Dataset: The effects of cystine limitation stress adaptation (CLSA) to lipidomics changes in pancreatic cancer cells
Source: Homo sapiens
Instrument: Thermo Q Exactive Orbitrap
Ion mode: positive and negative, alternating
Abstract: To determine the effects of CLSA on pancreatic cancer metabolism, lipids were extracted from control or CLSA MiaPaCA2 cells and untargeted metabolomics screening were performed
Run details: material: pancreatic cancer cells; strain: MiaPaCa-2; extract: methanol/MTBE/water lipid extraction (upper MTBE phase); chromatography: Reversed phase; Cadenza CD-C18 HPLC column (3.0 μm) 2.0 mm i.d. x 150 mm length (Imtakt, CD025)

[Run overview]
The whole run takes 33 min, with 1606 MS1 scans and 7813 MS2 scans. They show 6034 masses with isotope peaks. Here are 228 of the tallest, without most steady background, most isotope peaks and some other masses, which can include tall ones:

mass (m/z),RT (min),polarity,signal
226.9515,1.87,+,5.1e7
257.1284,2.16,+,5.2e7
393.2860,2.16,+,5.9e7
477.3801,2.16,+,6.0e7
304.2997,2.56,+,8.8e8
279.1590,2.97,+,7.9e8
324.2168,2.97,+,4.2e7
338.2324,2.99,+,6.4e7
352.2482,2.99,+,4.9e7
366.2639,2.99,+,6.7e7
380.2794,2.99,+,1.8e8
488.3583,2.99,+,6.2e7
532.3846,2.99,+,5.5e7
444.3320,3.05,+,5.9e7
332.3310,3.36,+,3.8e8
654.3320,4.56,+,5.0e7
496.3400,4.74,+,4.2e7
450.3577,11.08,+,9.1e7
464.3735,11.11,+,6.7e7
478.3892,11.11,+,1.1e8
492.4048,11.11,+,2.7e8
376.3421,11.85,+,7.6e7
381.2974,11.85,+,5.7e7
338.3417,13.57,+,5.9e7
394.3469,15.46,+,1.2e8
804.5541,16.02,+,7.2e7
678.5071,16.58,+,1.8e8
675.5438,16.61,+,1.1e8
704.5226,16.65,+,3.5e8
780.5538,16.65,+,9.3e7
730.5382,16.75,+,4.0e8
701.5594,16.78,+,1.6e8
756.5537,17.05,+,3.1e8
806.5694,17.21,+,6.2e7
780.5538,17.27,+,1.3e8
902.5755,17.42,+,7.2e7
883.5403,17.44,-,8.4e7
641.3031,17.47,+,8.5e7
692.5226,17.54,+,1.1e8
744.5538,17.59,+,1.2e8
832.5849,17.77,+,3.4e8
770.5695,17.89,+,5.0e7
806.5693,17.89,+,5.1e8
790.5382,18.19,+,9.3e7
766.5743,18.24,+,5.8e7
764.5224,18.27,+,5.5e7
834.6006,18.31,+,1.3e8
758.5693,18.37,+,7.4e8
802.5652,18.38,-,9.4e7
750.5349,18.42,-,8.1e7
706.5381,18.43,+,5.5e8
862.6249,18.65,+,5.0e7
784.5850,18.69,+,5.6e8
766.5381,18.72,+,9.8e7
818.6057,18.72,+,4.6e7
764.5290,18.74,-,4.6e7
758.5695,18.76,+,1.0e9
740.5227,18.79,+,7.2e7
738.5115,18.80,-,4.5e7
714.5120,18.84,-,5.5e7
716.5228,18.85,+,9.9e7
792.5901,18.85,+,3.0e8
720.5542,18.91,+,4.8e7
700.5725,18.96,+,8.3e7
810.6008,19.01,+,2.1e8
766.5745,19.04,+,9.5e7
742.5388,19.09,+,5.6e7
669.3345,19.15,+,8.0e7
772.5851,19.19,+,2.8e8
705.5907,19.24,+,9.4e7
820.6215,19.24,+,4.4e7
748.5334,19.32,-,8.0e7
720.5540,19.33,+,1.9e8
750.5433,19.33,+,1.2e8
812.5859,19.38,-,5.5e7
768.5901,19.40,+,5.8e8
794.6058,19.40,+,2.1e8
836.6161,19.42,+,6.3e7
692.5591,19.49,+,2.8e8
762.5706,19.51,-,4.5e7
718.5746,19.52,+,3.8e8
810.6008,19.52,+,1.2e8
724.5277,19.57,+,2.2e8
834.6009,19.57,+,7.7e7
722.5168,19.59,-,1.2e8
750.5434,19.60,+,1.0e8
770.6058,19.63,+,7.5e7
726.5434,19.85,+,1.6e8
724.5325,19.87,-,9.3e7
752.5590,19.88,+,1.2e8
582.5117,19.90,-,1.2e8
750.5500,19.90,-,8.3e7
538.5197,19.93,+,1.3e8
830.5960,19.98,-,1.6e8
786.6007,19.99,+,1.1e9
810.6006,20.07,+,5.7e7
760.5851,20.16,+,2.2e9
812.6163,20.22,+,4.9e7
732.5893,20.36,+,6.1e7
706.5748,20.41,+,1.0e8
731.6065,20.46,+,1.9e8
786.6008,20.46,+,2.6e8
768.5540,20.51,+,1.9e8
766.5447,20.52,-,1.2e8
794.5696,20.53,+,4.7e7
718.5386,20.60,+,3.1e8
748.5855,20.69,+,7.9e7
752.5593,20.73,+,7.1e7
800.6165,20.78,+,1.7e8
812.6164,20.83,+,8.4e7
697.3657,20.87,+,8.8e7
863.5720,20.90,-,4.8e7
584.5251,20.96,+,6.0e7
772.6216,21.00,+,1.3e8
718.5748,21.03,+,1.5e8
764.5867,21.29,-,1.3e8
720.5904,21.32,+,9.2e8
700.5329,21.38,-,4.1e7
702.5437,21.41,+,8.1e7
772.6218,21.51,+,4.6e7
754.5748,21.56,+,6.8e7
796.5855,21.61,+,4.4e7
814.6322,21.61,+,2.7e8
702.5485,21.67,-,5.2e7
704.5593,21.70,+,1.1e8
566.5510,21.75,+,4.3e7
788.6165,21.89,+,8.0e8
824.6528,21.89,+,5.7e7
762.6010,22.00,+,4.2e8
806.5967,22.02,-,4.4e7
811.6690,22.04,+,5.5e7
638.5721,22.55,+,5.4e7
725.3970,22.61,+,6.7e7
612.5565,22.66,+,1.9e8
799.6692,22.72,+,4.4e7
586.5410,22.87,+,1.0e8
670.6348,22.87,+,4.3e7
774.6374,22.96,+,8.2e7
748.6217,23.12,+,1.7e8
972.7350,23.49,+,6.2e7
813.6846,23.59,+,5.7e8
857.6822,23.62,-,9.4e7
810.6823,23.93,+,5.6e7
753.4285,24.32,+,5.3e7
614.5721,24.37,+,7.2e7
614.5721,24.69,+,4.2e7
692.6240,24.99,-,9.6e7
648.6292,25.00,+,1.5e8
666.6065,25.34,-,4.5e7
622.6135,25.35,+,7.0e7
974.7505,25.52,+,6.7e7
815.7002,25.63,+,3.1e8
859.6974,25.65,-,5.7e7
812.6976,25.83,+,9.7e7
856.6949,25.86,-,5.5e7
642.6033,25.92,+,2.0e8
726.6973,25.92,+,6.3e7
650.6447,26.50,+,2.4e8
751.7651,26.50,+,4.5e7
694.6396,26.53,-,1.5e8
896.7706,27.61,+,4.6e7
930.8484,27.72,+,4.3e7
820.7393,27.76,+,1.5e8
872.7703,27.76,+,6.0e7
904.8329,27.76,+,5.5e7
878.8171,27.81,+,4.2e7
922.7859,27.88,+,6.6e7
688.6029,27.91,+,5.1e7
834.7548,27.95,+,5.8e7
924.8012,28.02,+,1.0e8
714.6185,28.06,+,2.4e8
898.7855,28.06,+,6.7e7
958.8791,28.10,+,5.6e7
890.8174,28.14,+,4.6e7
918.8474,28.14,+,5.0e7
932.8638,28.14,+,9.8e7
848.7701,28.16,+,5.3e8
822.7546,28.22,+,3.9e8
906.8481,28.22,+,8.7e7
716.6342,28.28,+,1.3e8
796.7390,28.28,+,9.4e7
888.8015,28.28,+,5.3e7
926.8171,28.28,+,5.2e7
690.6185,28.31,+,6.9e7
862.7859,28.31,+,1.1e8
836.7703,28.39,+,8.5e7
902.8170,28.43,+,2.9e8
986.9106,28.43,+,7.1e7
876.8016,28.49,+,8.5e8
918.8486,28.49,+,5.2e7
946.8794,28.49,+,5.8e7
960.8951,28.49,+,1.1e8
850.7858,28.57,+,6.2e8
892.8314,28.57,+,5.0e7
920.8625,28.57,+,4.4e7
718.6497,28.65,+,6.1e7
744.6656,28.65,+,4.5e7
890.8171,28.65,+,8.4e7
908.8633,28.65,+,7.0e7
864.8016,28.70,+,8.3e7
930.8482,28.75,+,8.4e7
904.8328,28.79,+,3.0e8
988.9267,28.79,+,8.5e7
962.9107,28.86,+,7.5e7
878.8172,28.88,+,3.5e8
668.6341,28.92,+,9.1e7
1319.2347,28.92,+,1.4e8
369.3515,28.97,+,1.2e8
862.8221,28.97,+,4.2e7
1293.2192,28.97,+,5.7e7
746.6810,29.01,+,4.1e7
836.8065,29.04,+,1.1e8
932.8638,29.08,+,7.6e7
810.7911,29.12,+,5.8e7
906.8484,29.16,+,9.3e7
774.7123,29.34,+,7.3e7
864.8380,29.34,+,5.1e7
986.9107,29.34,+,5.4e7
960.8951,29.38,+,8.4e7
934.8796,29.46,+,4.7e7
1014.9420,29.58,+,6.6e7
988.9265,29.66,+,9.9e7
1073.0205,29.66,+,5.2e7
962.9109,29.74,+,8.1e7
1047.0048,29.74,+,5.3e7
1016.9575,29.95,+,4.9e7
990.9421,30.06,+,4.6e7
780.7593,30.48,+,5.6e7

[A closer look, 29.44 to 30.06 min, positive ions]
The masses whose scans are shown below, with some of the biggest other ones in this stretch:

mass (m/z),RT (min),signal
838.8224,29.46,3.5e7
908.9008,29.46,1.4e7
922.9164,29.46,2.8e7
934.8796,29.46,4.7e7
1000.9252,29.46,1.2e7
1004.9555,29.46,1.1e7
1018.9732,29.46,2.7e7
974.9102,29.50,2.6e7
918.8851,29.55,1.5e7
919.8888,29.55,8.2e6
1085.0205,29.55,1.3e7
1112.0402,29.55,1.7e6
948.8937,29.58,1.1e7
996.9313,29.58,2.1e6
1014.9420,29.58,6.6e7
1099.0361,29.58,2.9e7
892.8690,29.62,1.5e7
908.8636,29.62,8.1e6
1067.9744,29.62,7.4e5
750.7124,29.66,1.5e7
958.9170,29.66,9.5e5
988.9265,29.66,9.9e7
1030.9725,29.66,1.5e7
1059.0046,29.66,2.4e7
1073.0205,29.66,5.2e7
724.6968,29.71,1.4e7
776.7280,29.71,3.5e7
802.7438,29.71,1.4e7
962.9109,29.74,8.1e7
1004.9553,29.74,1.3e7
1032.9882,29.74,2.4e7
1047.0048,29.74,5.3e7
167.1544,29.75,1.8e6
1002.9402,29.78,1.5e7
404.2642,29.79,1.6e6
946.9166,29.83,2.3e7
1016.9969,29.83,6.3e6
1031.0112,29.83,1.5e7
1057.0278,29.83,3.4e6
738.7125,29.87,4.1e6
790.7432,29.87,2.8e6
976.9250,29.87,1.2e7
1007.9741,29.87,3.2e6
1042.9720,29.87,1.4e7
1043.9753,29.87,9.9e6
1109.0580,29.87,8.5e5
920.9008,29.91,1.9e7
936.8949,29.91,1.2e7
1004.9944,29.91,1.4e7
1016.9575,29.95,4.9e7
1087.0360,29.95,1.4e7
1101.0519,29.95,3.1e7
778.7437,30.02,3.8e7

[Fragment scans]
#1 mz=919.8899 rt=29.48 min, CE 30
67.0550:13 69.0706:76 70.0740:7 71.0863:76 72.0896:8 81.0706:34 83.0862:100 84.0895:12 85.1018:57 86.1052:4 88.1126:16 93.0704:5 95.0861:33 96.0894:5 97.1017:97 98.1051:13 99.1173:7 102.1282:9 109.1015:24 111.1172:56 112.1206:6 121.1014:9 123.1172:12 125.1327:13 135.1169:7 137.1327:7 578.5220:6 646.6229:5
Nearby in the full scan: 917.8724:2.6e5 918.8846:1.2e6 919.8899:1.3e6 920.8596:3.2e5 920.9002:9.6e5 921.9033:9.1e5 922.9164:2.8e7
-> Low-mass fragments fit 137.1327 C10H17+, 135.1169 C10H15+, 125.1327 C9H17+, 123.1172 C9H15+, 121.1014 C9H13+, 111.1172 C8H15+, 109.1015 C8H13+, 102.1282 C6H16N+, 99.1173 C7H15+, 97.1017 C7H13+, 95.0861 C7H11+, 88.1126 C5H14N+, 85.1018 C6H13+, 83.0862 C6H11+, 81.0706 C6H9+, 71.0863 C5H11+. Formula: undetermined. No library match.

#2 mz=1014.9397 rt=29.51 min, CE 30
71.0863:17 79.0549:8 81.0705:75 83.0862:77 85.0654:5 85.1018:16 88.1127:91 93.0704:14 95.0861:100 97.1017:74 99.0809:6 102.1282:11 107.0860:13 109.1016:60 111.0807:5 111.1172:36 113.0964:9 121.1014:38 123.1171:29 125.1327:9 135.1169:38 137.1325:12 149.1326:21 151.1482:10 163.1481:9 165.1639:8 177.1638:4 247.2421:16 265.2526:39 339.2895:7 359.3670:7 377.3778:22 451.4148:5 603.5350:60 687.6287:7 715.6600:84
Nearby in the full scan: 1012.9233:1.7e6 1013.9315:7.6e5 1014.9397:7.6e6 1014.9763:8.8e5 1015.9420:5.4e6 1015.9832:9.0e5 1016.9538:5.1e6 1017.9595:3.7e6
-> The ion is C65H124NO6+. (p = 1.00).
Assigned peaks:
  71.0863 C5H11+
  79.0549 C6H7+
  81.0705 C6H9+
  83.0862 C6H11+
  85.0654 C5H9O+
  85.1018 C6H13+
  93.0704 C7H9+
  95.0861 C7H11+
  97.1017 C7H13+
  99.0809 C6H11O+
  107.0860 C8H11+
  109.1016 C8H13+
  111.0807 C7H11O+
  111.1172 C8H15+
  113.0964 C7H13O+
  121.1014 C9H13+
  123.1171 C9H15+
  125.1327 C9H17+
  135.1169 C10H15+
  137.1325 C10H17+
  149.1326 C11H17+
  151.1482 C11H19+
  163.1481 C12H19+
  165.1639 C12H21+
  177.1638 C13H21+
  247.2421 C18H31+
  265.2526 C18H33O+
  339.2895 C21H39O3+
  359.3670 C26H47+
  377.3778 C26H49O+
  451.4148 C29H55O3+
  603.5350 C39H71O4+
  687.6287 C45H83O4+
  715.6600 C47H87O4+

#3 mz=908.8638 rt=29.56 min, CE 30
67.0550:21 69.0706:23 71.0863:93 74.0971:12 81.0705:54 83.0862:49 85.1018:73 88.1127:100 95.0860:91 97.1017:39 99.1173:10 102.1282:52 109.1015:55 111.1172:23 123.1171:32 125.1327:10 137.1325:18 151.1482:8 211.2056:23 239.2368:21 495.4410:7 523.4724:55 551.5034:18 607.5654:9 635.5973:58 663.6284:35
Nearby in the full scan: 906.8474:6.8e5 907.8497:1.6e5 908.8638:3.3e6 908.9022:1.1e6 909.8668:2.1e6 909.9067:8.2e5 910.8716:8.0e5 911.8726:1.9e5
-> The ion is C57H114NO6+. (p = 1.00).
Assigned peaks:
  67.0550 C5H7+
  69.0706 C5H9+
  71.0863 C5H11+
  81.0705 C6H9+
  83.0862 C6H11+
  85.1018 C6H13+
  95.0860 C7H11+
  97.1017 C7H13+
  99.1173 C7H15+
  109.1015 C8H13+
  111.1172 C8H15+
  123.1171 C9H15+
  125.1327 C9H17+
  137.1325 C10H17+
  151.1482 C11H19+
  211.2056 C14H27O+
  239.2368 C16H31O+
  495.4410 C31H59O4+
  523.4724 C33H63O4+
  551.5034 C35H67O4+
  607.5654 C39H75O4+
  635.5973 C41H79O4+
  663.6284 C43H83O4+

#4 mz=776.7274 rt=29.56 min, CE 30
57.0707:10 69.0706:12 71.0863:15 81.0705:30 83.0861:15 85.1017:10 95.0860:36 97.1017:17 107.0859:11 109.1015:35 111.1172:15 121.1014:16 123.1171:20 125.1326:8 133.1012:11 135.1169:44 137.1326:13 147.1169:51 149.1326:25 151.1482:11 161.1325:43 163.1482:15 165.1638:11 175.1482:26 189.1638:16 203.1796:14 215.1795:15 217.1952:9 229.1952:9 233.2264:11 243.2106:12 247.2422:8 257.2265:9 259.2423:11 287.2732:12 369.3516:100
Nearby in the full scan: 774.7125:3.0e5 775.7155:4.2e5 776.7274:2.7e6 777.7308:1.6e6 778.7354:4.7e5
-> The ion is C53H94NO2+. (p = 0.93).
Assigned peaks:
  57.0707 C4H9+
  69.0706 C5H9+
  71.0863 C5H11+
  81.0705 C6H9+
  83.0861 C6H11+
  85.1017 C6H13+
  95.0860 C7H11+
  97.1017 C7H13+
  107.0859 C8H11+
  109.1015 C8H13+
  111.1172 C8H15+
  121.1014 C9H13+
  123.1171 C9H15+
  125.1326 C9H17+
  133.1012 C10H13+
  135.1169 C10H15+
  137.1326 C10H17+
  147.1169 C11H15+
  149.1326 C11H17+
  151.1482 C11H19+
  161.1325 C12H17+
  163.1482 C12H19+
  165.1638 C12H21+
  175.1482 C13H19+
  189.1638 C14H21+
  203.1796 C15H23+
  215.1795 C16H23+
  217.1952 C16H25+
  229.1952 C17H25+
  233.2264 C17H29+
  243.2106 C18H27+
  247.2422 C18H31+
  257.2265 C19H29+
  259.2423 C19H31+
  287.2732 C21H35+
  369.3516 C27H45+

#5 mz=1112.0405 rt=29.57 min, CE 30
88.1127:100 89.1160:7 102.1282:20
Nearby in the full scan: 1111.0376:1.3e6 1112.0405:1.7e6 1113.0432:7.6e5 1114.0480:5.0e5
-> Low-mass fragments fit 102.1282 C6H16N+, 88.1127 C5H14N+. Formula: undetermined. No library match.

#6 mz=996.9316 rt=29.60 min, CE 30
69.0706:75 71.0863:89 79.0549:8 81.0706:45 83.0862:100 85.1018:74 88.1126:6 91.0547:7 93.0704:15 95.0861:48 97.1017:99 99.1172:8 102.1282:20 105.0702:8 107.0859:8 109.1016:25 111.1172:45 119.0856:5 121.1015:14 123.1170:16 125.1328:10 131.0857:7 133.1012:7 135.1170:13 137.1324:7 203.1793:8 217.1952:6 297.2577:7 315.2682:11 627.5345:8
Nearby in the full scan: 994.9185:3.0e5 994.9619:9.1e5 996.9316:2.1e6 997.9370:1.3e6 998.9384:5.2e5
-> Tentative composition C65H122NO5+. Another ion of the same compound would help confirm this. (p = 0.90).
Assigned peaks:
  69.0706 C5H9+
  71.0863 C5H11+
  79.0549 C6H7+
  81.0706 C6H9+
  83.0862 C6H11+
  85.1018 C6H13+
  88.1126 C5H14N+
  91.0547 C7H7+
  93.0704 C7H9+
  95.0861 C7H11+
  97.1017 C7H13+
  99.1172 C7H15+
  102.1282 C6H16N+
  105.0702 C8H9+
  107.0859 C8H11+
  109.1016 C8H13+
  111.1172 C8H15+
  119.0856 C9H11+
  121.1015 C9H13+
  123.1170 C9H15+
  125.1328 C9H17+
  131.0857 C10H11+
  133.1012 C10H13+
  135.1170 C10H15+
  137.1324 C10H17+
  203.1793 C15H23+
  217.1952 C16H25+
  297.2577 C22H33+
  315.2682 C22H35O+
  627.5345 C41H71O4+

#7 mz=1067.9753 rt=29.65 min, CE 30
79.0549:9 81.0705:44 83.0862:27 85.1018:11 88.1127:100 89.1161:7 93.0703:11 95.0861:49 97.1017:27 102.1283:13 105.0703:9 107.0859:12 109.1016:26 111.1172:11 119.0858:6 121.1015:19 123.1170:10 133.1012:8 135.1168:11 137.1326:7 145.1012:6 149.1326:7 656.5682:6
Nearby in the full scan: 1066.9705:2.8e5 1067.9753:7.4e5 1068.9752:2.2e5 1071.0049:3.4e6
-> Tentative composition C69H128NO6+. What was isolated is the M+1 isotope of that ion. (p = 0.83)

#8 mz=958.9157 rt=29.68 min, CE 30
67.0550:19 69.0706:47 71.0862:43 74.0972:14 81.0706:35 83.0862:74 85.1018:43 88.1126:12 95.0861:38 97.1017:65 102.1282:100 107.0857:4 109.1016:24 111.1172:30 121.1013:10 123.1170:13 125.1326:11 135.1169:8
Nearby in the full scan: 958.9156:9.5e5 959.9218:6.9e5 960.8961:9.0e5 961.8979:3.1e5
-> Low-mass fragments fit 135.1169 C10H15+, 125.1326 C9H17+, 123.1170 C9H15+, 121.1013 C9H13+, 111.1172 C8H15+, 109.1016 C8H13+, 102.1282 C6H16N+, 97.1017 C7H13+, 95.0861 C7H11+, 88.1126 C5H14N+, 85.1018 C6H13+, 83.0862 C6H11+, 81.0706 C6H9+, 74.0972 C4H12N+, 71.0862 C5H11+, 69.0706 C5H9+, 67.0550 C5H7+. Formula: undetermined. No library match.

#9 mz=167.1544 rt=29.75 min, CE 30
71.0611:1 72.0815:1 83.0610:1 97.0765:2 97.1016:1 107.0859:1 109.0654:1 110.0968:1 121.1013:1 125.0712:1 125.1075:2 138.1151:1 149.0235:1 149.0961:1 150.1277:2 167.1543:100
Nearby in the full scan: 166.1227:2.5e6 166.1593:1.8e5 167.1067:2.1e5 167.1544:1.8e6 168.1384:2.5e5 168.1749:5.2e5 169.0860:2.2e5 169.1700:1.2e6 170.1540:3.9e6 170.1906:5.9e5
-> The ion is C10H19N2+. (p = 0.94).
Assigned peaks:
  71.0611 C3H7N2+ loss of C7H12
  72.0815 C4H10N+ loss of C6H9N
  83.0610 C4H7N2+ loss of C6H12
  97.0765 C5H9N2+ loss of C5H10
  97.1016 C7H13+ loss of C3H6N2
  107.0859 C8H11+ loss of C2H8N2
  110.0968 C7H12N+ loss of C3H7N
  121.1013 C9H13+ loss of CH6N2
  125.1075 C7H13N2+ loss of C3H6
  150.1277 C10H16N+ loss of NH3
  167.1543 C10H19N2+ precursor

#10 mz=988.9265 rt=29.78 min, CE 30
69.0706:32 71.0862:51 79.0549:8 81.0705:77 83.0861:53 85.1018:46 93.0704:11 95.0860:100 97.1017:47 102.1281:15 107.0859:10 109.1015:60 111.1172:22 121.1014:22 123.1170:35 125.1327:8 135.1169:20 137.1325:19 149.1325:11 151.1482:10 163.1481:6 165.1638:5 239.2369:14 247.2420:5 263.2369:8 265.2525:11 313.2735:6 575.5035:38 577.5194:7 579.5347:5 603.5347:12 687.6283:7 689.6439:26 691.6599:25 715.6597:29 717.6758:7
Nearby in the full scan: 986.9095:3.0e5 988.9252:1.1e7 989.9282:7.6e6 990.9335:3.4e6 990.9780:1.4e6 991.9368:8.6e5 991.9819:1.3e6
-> The ion is C63H122NO6+. (p = 1.00). Likely class: Glycerolipids.
Assigned peaks:
  69.0706 C5H9+
  71.0862 C5H11+
  79.0549 C6H7+
  81.0705 C6H9+
  83.0861 C6H11+
  85.1018 C6H13+
  93.0704 C7H9+
  95.0860 C7H11+
  97.1017 C7H13+
  107.0859 C8H11+
  109.1015 C8H13+
  111.1172 C8H15+
  121.1014 C9H13+
  123.1170 C9H15+
  125.1327 C9H17+
  135.1169 C10H15+
  137.1325 C10H17+
  149.1325 C11H17+
  151.1482 C11H19+
  163.1481 C12H19+
  165.1638 C12H21+
  239.2369 C16H31O+
  247.2420 C18H31+
  263.2369 C18H31O+
  265.2525 C18H33O+
  313.2735 C19H37O3+
  575.5035 C37H67O4+
  577.5194 C37H69O4+
  579.5347 C37H71O4+
  603.5347 C39H71O4+
  687.6283 C45H83O4+
  689.6439 C45H85O4+
  691.6599 C45H87O4+
  715.6597 C47H87O4+
  717.6758 C47H89O4+

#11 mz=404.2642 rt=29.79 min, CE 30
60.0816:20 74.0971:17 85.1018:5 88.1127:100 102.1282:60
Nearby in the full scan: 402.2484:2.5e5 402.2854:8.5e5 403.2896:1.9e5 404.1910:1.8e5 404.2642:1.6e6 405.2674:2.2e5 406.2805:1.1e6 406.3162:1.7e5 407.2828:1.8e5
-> Precursor ion composition C20H38NO7+; no structure assigned.
Assigned peaks:
  85.1018 C6H13+

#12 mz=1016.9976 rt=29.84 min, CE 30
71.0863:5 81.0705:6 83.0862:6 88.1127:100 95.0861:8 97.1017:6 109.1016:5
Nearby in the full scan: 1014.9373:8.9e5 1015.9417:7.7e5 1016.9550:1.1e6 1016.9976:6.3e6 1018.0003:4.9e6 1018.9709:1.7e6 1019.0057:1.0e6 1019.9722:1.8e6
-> Low-mass fragments fit 109.1016 C8H13+, 97.1017 C7H13+, 95.0861 C7H11+, 88.1127 C5H14N+, 83.0862 C6H11+, 81.0705 C6H9+. Formula: undetermined. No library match.

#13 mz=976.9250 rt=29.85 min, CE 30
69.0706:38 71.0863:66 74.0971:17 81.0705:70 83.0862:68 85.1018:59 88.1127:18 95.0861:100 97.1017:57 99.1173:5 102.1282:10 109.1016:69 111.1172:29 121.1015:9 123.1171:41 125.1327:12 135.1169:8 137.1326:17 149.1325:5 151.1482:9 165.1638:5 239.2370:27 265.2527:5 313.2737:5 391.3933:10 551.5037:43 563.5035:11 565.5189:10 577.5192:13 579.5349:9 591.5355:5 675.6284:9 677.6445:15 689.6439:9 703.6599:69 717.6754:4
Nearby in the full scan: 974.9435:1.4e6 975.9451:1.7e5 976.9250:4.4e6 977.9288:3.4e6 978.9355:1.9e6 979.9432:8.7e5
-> Level 4: C62H122NO6+.
Assigned peaks:
  69.0706 C5H9+
  71.0863 C5H11+
  74.0971 C4H12N+
  81.0705 C6H9+
  83.0862 C6H11+
  85.1018 C6H13+
  88.1127 C5H14N+
  95.0861 C7H11+
  97.1017 C7H13+
  99.1173 C7H15+
  102.1282 C6H16N+
  109.1016 C8H13+
  111.1172 C8H15+
  121.1015 C9H13+
  123.1171 C9H15+
  125.1327 C9H17+
  135.1169 C10H15+
  137.1326 C10H17+
  149.1325 C11H17+
  151.1482 C11H19+
  165.1638 C12H21+
  239.2370 C16H31O+
  265.2527 C18H33O+
  313.2737 C19H37O3+
  391.3933 C27H51O+
  551.5037 C35H67O4+
  563.5035 C36H67O4+
  565.5189 C36H69O4+
  577.5192 C37H69O4+
  579.5349 C37H71O4+
  591.5355 C38H71O4+
  675.6284 C44H83O4+
  677.6445 C44H85O4+
  689.6439 C45H85O4+
  703.6599 C46H87O4+
  717.6754 C47H89O4+

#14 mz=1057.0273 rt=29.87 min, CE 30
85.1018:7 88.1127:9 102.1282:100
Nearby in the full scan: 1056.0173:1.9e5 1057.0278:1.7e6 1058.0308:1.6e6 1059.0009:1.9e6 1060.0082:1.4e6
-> Low-mass fragments fit 102.1282 C6H16N+, 88.1127 C5H14N+, 85.1018 C6H13+. Formula: undetermined. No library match.

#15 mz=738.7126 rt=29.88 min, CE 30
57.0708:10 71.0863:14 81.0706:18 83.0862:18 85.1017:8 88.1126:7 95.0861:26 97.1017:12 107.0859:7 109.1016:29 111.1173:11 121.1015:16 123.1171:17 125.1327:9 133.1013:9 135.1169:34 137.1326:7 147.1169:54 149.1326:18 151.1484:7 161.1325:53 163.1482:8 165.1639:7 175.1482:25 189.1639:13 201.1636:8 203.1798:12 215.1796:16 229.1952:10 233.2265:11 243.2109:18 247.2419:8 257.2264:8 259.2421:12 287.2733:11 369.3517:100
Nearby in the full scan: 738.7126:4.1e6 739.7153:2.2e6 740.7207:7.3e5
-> Lipid: CE 23:1 (C50H88O2, [M+NH4]+).
Assigned peaks:
  57.0708 C4H9+
  71.0863 C5H11+
  81.0706 C6H9+
  83.0862 C6H11+
  85.1017 C6H13+
  88.1126 C5H14N+
  95.0861 C7H11+
  97.1017 C7H13+
  107.0859 C8H11+
  109.1016 C8H13+
  111.1173 C8H15+
  121.1015 C9H13+
  123.1171 C9H15+
  125.1327 C9H17+
  133.1013 C10H13+
  135.1169 C10H15+
  137.1326 C10H17+
  147.1169 C11H15+
  149.1326 C11H17+
  151.1484 C11H19+
  161.1325 C12H17+
  163.1482 C12H19+
  165.1639 C12H21+
  175.1482 C13H19+
  189.1639 C14H21+
  201.1636 C15H21+
  203.1798 C15H23+
  215.1796 C16H23+
  229.1952 C17H25+
  233.2265 C17H29+
  243.2109 C18H27+
  247.2419 C18H31+
  257.2264 C19H29+
  259.2421 C19H31+
  287.2733 C21H35+
  369.3517 C27H45+

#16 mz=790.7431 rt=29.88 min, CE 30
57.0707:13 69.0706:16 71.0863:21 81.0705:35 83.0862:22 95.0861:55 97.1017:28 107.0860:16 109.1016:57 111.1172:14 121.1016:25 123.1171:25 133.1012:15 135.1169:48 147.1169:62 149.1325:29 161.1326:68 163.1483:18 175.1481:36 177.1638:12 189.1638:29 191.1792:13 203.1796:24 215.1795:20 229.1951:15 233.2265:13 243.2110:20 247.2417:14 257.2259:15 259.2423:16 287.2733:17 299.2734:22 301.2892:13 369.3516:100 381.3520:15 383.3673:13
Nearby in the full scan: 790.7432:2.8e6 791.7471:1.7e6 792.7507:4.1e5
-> Precursor ion composition C54H96NO2+; no structure assigned.
Assigned peaks:
  57.0707 C4H9+
  69.0706 C5H9+
  71.0863 C5H11+
  81.0705 C6H9+
  83.0862 C6H11+
  95.0861 C7H11+
  97.1017 C7H13+
  107.0860 C8H11+
  109.1016 C8H13+
  111.1172 C8H15+
  121.1016 C9H13+
  123.1171 C9H15+
  133.1012 C10H13+
  135.1169 C10H15+
  147.1169 C11H15+
  149.1325 C11H17+
  161.1326 C12H17+
  163.1483 C12H19+
  175.1481 C13H19+
  177.1638 C13H21+
  189.1638 C14H21+
  191.1792 C14H23+
  203.1796 C15H23+
  215.1795 C16H23+
  229.1951 C17H25+
  233.2265 C17H29+
  243.2110 C18H27+
  247.2417 C18H31+
  257.2259 C19H29+
  259.2423 C19H31+
  287.2733 C21H35+
  299.2734 C22H35+
  301.2892 C22H37+
  369.3516 C27H45+
  381.3520 C28H45+
  383.3673 C28H47+

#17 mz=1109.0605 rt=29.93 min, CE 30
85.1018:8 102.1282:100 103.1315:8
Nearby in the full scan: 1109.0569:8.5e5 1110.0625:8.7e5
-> Low-mass fragments fit 102.1282 C6H16N+, 85.1018 C6H13+. Formula: undetermined. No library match.

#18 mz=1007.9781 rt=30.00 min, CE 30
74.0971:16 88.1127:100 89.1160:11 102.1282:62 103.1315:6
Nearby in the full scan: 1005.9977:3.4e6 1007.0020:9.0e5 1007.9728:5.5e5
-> Low-mass fragments fit 102.1282 C6H16N+, 88.1127 C5H14N+, 74.0971 C4H12N+. Formula: undetermined. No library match.

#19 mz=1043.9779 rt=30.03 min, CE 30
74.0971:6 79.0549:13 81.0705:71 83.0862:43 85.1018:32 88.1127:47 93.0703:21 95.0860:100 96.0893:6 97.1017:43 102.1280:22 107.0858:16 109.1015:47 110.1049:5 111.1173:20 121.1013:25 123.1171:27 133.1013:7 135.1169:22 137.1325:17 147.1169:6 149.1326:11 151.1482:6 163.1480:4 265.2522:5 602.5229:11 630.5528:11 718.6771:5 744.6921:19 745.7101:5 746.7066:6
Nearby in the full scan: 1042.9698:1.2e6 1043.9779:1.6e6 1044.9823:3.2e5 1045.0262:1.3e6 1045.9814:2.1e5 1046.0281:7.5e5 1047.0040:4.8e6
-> Tentative composition C67H128NO6+. What was isolated is the M+1 isotope of that ion. (p = 0.79)

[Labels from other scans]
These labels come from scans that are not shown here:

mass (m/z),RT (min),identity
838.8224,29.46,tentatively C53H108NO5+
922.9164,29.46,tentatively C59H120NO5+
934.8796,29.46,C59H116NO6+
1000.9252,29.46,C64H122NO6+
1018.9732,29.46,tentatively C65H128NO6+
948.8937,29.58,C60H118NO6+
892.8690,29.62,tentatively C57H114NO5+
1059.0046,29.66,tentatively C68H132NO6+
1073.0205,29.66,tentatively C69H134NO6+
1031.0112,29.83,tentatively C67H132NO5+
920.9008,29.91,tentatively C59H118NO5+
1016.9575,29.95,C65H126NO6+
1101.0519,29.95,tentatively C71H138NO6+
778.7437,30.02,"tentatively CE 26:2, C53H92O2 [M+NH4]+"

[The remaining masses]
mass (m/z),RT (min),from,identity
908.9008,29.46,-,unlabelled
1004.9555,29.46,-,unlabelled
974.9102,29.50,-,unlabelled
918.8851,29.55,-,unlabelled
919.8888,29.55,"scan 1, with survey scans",probably an isotope peak of 918.8851
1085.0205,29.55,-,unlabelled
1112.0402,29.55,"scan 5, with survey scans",probably an isotope peak of 1111.0359
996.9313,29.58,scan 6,tentatively C65H122NO5+
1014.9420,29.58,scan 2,C65H124NO6+
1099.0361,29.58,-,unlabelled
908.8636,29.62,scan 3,C57H114NO6+
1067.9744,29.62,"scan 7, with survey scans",probably an isotope peak of 1066.9707
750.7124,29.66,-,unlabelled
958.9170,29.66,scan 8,unlabelled
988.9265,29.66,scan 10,C63H122NO6+
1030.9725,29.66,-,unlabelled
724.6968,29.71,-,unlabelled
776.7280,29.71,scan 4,C53H94NO2+
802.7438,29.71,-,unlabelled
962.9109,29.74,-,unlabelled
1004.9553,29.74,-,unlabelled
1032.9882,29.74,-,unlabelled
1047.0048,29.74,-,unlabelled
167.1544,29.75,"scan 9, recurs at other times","C10H19N2+ (perhaps background, or a peak's tail)"
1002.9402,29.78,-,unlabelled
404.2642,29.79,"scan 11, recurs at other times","C20H38NO7+ (perhaps background, or a peak's tail)"
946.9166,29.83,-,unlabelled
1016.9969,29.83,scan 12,unlabelled
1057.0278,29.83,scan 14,unlabelled
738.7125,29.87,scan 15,"CE 23:1, C50H88O2 [M+NH4]+"
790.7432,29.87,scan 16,C54H96NO2+
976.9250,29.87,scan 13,C62H122NO6+
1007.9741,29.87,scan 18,unlabelled
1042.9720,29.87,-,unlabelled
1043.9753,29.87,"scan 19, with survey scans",probably an isotope peak of 1042.9720
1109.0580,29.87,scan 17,unlabelled
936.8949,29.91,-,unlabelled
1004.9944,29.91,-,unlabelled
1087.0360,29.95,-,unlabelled